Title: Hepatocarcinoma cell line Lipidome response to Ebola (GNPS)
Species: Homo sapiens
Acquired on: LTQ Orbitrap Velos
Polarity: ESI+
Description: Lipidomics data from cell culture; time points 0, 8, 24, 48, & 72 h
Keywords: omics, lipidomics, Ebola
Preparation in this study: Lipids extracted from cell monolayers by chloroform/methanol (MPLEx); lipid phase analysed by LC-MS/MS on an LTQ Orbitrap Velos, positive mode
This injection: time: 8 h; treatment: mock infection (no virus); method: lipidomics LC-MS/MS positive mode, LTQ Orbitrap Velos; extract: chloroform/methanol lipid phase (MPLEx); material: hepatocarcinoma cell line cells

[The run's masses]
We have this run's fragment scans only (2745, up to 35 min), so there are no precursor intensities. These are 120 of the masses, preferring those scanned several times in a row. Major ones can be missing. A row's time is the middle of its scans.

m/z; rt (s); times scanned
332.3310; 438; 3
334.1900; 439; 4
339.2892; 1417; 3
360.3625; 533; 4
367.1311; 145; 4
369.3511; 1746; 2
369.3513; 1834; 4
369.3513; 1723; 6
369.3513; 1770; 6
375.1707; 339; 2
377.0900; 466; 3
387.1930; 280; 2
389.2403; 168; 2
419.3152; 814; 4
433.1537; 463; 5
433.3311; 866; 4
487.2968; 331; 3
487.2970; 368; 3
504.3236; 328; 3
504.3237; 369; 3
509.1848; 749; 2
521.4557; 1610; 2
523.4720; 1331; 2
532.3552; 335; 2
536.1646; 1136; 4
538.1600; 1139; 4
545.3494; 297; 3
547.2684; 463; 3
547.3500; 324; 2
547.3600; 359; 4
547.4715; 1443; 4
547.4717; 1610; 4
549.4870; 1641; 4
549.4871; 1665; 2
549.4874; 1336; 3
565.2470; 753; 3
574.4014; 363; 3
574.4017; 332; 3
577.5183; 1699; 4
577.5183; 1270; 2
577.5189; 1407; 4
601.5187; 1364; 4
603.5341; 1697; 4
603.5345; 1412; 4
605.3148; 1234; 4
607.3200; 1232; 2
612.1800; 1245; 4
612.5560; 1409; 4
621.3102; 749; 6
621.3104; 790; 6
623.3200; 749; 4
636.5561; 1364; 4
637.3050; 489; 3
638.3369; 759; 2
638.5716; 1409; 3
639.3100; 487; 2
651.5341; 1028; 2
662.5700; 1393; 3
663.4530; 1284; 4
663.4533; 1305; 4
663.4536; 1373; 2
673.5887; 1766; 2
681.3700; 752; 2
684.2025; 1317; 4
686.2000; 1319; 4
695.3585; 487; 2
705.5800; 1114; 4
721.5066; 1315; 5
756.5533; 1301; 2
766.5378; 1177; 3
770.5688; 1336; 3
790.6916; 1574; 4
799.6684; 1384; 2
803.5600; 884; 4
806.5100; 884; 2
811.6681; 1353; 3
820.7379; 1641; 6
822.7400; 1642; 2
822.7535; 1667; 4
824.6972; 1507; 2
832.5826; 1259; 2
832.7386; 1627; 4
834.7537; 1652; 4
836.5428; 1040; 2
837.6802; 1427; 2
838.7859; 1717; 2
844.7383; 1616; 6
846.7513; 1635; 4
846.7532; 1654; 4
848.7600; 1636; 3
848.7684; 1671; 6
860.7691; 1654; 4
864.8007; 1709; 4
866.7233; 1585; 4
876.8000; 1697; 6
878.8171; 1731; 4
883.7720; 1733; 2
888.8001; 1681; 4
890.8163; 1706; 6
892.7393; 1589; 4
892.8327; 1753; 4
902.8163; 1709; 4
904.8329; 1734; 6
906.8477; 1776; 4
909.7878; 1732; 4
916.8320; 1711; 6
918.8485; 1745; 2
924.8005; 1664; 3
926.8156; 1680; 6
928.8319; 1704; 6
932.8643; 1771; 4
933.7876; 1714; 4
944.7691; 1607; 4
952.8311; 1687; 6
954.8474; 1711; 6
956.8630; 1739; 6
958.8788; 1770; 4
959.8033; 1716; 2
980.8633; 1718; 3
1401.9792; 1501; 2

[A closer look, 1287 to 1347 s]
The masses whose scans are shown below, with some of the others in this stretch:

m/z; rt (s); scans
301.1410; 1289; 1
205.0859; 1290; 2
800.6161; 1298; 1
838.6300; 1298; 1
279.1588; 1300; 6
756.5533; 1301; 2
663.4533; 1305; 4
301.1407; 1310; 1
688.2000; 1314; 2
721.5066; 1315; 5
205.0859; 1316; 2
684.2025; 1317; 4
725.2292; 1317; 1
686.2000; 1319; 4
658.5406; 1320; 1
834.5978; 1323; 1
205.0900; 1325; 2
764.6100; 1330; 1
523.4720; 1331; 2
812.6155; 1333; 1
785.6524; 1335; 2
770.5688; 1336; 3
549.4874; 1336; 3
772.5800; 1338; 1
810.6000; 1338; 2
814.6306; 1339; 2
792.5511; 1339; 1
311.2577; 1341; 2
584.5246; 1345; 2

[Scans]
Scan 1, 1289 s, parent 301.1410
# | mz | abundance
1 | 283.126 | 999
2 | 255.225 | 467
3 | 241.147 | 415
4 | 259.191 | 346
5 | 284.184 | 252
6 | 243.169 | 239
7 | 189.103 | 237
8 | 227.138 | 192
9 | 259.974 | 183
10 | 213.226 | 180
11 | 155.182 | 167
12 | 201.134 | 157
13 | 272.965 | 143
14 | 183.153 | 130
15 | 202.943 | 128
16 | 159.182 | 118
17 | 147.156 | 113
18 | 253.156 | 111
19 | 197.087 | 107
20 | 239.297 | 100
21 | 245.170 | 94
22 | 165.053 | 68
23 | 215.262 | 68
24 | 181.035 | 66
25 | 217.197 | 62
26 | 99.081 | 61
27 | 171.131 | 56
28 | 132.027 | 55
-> The ion is C16H22NaO4+. This ion alone may not settle the call. Much of the strong signal is not assigned to this ion.

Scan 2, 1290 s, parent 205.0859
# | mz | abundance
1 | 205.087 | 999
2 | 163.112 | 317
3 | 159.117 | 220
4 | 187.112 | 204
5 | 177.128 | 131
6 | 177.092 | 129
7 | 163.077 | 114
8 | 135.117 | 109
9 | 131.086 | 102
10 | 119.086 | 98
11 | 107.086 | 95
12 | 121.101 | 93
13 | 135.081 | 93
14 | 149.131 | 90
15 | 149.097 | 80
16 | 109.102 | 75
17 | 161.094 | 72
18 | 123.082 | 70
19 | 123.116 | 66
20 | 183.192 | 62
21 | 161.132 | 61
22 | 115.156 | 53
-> Ion formula probably C12H13O3+. This scan alone may not settle the call.

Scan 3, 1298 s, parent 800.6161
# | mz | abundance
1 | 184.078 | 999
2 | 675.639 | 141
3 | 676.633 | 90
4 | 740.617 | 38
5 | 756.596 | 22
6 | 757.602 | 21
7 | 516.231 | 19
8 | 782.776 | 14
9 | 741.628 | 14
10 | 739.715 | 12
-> Ion formula probably C45H87NO8P+. Much of the strong signal is not assigned to this ion.

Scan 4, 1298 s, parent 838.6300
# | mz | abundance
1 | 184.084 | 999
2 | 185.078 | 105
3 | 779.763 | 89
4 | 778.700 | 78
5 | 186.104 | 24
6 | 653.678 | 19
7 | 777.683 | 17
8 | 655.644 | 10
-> Ion formula probably C48H89NO8P+.

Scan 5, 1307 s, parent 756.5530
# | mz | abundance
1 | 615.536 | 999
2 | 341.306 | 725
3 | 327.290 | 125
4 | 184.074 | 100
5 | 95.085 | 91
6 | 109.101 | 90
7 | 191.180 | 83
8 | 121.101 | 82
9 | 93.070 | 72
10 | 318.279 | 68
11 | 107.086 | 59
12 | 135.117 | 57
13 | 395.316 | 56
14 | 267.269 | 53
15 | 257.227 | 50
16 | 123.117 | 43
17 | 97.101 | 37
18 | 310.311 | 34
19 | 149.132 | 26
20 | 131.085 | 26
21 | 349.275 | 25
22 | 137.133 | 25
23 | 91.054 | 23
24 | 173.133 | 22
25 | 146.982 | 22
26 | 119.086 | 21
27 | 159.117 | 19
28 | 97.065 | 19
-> The ion is C42H79NO8P+.
Peak assignments:
  93.070 C7H9+
  95.085 C7H11+
  107.086 C8H11+
  109.101 C8H13+
  121.101 C9H13+
  123.117 C9H15+
  135.117 C10H15+
  184.074 C5H15NO4P+
  191.180 C14H23+
  257.227 C19H29+
  267.269 C18H35O+
  318.279 C21H36NO+
  327.290 C20H39O3+
  341.306 C21H41O3+
  395.316 C24H43O4+
  615.536 C40H71O4+

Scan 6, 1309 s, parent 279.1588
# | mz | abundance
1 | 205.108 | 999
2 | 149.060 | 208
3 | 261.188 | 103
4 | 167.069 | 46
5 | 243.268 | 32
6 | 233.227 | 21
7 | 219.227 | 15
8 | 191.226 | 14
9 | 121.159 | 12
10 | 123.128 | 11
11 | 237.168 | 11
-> The ion is C16H23O4+. This scan alone may not settle the call. Much of the strong signal is not assigned to this ion.

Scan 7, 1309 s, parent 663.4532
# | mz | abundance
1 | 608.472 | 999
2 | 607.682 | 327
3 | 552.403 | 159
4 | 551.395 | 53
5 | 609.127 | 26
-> The ion is C42H64O4P+. This scan alone may not settle the call. Much of the strong signal is not assigned to this ion.

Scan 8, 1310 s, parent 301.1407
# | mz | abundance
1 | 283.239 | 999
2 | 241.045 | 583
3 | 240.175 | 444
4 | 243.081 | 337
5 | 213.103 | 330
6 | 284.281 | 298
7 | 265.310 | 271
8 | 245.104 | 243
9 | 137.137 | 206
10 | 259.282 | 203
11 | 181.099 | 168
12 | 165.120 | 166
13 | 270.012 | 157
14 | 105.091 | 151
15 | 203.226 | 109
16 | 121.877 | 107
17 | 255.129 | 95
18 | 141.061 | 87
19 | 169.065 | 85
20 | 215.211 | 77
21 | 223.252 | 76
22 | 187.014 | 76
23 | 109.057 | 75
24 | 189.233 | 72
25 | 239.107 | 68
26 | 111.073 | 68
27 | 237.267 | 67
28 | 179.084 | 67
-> The ion is C16H22NaO4+. This ion alone may not settle the call. Much of the strong signal is not assigned to this ion.

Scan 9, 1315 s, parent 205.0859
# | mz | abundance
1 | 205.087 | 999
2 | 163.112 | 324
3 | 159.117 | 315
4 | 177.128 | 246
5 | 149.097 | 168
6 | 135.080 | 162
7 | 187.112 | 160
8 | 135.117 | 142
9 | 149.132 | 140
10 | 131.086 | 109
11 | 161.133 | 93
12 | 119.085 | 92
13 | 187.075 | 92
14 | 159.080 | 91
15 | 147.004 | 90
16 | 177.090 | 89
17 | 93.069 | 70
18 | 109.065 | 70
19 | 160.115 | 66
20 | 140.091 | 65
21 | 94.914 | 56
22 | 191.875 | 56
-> Ion formula probably C12H13O3+. This scan alone may not settle the call.

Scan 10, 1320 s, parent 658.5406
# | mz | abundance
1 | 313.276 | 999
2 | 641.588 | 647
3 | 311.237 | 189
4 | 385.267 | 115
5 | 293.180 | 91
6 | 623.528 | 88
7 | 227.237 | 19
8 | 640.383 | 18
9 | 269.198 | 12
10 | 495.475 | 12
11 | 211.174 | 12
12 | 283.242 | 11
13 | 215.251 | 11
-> The ion is C41H72NO5+.
Peak assignments:
  311.237 C22H31O+
  313.276 C22H35N+•

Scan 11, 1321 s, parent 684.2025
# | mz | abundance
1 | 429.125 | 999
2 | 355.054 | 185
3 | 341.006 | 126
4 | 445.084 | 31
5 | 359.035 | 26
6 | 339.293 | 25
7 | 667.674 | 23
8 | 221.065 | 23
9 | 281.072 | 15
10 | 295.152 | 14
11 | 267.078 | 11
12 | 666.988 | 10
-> Likely siloxane background ion. This scan alone may not settle the call.

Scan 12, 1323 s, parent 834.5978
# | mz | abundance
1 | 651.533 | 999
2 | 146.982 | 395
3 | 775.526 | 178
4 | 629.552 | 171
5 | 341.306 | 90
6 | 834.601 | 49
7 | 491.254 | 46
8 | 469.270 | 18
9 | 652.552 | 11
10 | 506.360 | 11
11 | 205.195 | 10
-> Ion formula probably C46H86NNaO8P+. Likely class: Glycerophospholipids.
Peak assignments:
  146.982 C2H5NaO4P+
  341.306 C21H41O3+
  491.254 C25H41NaO6P+
  629.552 C41H73O4+
  775.526 C43H77NaO8P+ (loss of C3H9N)
  834.601 precursor

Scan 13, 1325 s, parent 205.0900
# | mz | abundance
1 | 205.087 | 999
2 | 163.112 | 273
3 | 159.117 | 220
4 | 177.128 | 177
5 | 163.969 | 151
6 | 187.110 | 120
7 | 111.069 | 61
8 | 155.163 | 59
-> No annotation.

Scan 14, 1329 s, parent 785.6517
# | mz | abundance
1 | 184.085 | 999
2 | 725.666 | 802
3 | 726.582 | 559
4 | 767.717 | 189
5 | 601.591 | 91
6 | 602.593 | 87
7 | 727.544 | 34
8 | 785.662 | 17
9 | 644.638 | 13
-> Likely the lipid SM 40:2;O2 (C45H89N2O6P, [M+H]+).
Peak assignments:
  184.085 C8H12N2O3+•
  601.591 C41H77O2+
  726.582 C42H81NO6P+ (loss of C3H9N)
  785.662 precursor

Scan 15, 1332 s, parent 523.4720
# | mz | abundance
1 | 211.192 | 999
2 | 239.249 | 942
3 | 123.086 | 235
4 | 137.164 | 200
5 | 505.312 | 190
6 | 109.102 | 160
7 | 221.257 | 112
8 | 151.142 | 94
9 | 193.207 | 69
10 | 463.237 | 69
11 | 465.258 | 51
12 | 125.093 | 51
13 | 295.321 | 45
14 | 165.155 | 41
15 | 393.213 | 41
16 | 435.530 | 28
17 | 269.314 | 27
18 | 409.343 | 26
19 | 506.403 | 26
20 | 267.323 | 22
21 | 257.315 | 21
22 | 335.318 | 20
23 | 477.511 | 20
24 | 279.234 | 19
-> The ion is C33H63O4+. This scan alone may not settle the call.

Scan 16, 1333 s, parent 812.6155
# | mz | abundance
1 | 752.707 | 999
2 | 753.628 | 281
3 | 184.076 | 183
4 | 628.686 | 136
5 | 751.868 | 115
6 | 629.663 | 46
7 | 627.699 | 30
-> Ion formula probably C46H87NO8P+. This scan alone may not settle the call. Much of the strong signal is not assigned to this ion.

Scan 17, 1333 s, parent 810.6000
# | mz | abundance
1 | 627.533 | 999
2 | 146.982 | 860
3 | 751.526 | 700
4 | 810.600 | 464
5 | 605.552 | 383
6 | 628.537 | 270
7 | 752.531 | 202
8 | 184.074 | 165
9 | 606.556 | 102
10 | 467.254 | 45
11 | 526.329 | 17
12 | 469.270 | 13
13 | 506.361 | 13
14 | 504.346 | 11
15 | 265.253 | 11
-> The ion is C44H86NNaO8P+.
Peak assignments:
  146.982 C2H5NaO4P+
  467.254 C23H41NaO6P+
  605.552 C39H73O4+
  751.526 C41H77NaO8P+ (loss of C3H9N)
  810.600 precursor

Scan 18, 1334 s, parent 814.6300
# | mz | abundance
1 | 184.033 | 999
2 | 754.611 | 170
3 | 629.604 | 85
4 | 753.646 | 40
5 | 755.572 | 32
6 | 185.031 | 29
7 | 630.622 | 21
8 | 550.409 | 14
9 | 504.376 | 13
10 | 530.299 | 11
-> Ion formula probably C46H89NO8P+.

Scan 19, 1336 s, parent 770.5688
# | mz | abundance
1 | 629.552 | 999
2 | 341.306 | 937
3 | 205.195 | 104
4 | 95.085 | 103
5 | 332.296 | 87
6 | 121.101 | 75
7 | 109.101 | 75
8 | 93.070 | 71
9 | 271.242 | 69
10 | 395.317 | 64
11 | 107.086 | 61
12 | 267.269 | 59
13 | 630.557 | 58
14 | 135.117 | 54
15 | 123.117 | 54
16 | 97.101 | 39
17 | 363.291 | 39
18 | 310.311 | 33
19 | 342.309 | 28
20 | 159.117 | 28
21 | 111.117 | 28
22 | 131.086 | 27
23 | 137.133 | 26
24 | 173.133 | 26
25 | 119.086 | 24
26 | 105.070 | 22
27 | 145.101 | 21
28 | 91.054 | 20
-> Fragments are those of a phosphatidylethanolamine. Mass fits PE 38:3, C43H80NO8P, as [M+H]+.
Peak assignments:
  93.070 C7H9+
  95.085 C7H11+
  107.086 C8H11+
  109.101 C8H13+
  121.101 C9H13+
  123.117 C9H15+
  135.117 C10H15+
  205.195 C15H25+
  267.269 C18H35O+
  271.242 C20H31+
  332.296 C22H38NO+
  341.306 C21H41O3+
  395.317 C24H43O4+
  629.552 C41H73O4+

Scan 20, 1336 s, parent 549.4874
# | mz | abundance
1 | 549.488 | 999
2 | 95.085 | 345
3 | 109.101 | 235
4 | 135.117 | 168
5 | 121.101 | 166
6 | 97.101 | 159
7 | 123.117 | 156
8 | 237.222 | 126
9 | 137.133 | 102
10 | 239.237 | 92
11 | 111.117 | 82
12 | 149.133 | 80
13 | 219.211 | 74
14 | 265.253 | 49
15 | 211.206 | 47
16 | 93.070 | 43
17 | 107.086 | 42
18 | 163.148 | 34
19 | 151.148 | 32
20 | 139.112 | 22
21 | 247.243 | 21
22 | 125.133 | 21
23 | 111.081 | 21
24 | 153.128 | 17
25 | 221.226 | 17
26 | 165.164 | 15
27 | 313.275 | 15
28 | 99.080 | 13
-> Ion C35H65O4+, likely [M+H-H2O]+ of C35H66O5; structure open.
Peak assignments:
  93.070 C7H9+
  95.085 C7H11+
  97.101 C7H13+
  107.086 C8H11+
  109.101 C8H13+
  111.081 C7H11O+
  111.117 C8H15+
  121.101 C9H13+
  123.117 C9H15+
  125.133 C9H17+
  135.117 C10H15+
  137.133 C10H17+
  139.112 C9H15O+
  149.133 C11H17+
  151.148 C11H19+
  153.128 C10H17O+
  163.148 C12H19+
  165.164 C12H21+
  211.206 C14H27O+
  219.211 C16H27+
  221.226 C16H29+
  237.222 C16H29O+
  239.237 C16H31O+
  247.243 C18H31+
  265.253 C18H33O+
  313.275 C19H37O3+
  549.488 precursor

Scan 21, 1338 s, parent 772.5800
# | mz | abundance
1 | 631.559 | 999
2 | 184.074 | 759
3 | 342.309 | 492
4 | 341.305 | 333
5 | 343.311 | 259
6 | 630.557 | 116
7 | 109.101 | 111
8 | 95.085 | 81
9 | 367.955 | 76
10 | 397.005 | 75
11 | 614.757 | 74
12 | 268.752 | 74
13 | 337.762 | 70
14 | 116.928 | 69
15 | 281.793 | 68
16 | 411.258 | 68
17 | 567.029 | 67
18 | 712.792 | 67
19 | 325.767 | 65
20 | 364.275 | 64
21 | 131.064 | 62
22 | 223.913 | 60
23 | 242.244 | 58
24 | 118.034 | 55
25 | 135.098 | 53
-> By mass alone: 109.101 C8H13+, 95.085 C7H11+.

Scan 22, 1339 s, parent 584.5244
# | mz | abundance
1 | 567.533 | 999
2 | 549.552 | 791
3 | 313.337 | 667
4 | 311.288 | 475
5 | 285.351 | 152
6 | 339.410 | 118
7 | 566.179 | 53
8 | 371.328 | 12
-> Ion formula probably C35H70NO5+. Much of the strong signal is not assigned to this ion.

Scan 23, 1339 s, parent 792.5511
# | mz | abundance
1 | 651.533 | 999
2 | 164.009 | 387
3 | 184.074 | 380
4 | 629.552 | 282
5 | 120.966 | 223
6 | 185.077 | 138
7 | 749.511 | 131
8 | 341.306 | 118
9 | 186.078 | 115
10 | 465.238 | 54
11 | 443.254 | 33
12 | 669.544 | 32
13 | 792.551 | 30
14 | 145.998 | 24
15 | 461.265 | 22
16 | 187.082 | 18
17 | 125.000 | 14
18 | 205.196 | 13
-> Elutes with scan 19, and the two masses fit one molecule, C43H80NO8P, as [M+H]+ there and [M+Na]+ here. So this ion is probably C43H80NNaO8P+.
Peak assignments:
  164.009 C2H8NNaO4P+
  341.306 C21H41O3+
  465.238 C23H39NaO6P+
  629.552 C41H73O4+
  651.533 C41H72NaO4+
  749.511 C41H75NaO8P+ (loss of C2H5N)
  792.551 precursor

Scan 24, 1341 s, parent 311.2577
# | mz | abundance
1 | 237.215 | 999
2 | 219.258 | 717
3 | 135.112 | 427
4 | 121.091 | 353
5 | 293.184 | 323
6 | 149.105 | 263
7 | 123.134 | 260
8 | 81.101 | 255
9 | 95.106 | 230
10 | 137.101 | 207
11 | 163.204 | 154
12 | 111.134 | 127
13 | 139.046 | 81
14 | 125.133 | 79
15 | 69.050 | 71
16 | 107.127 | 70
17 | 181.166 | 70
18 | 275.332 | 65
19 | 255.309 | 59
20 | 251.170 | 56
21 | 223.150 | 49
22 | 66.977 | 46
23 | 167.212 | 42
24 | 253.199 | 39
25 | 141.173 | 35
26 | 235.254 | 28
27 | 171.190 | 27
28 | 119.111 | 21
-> Ion formula probably C19H35O3+. This scan alone may not settle the call. Much of the strong signal is not assigned to this ion.

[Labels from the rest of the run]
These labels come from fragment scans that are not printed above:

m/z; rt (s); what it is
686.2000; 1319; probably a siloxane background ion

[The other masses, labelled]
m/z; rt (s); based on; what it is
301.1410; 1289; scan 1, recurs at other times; probably C16H22NaO4+ (the spectrum may be mixed) (perhaps background, or a peak's tail)
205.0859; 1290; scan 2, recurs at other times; tentatively C12H13O3+ (perhaps background, or a peak's tail)
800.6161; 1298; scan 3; tentatively C45H87NO8P+ (the spectrum may be mixed)
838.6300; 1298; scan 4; tentatively C48H89NO8P+
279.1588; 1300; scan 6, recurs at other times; probably C16H23O4+ (the spectrum may be mixed) (perhaps background, or a peak's tail)
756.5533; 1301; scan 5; C42H79NO8P+
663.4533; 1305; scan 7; probably C42H64O4P+ (the spectrum may be mixed)
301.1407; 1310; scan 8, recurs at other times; probably C16H22NaO4+ (the spectrum may be mixed) (perhaps background, or a peak's tail)
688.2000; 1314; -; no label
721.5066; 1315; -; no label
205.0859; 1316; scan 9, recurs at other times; tentatively C12H13O3+ (perhaps background, or a peak's tail)
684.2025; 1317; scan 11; probably a siloxane background ion
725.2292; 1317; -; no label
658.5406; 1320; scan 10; C41H72NO5+
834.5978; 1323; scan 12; tentatively C46H86NNaO8P+
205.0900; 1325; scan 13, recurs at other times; no label (perhaps background, or a peak's tail)
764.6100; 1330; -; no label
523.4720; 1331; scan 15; probably C33H63O4+
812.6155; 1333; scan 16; tentatively C46H87NO8P+ (the spectrum may be mixed)
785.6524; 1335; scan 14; likely SM 40:2;O2, C45H89N2O6P [M+H]+
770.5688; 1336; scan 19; PE 38:3, C43H80NO8P [M+H]+
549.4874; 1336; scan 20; probably C35H66O5 [M+H-H2O]+
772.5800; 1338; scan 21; no label
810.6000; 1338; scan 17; C44H86NNaO8P+
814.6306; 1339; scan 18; tentatively C46H89NO8P+
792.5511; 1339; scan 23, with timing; probably [M+Na]+ of the molecule that gives 770.5688 (PE 38:3)
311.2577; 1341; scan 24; tentatively C19H35O3+ (the spectrum may be mixed)
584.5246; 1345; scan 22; tentatively C35H70NO5+ (the spectrum may be mixed)

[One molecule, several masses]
- At 1336 s, 2 masses probably come from one molecule, PE 38:3 (C43H80NO8P): 770.5688 [M+H]+ and 792.5511 [M+Na]+.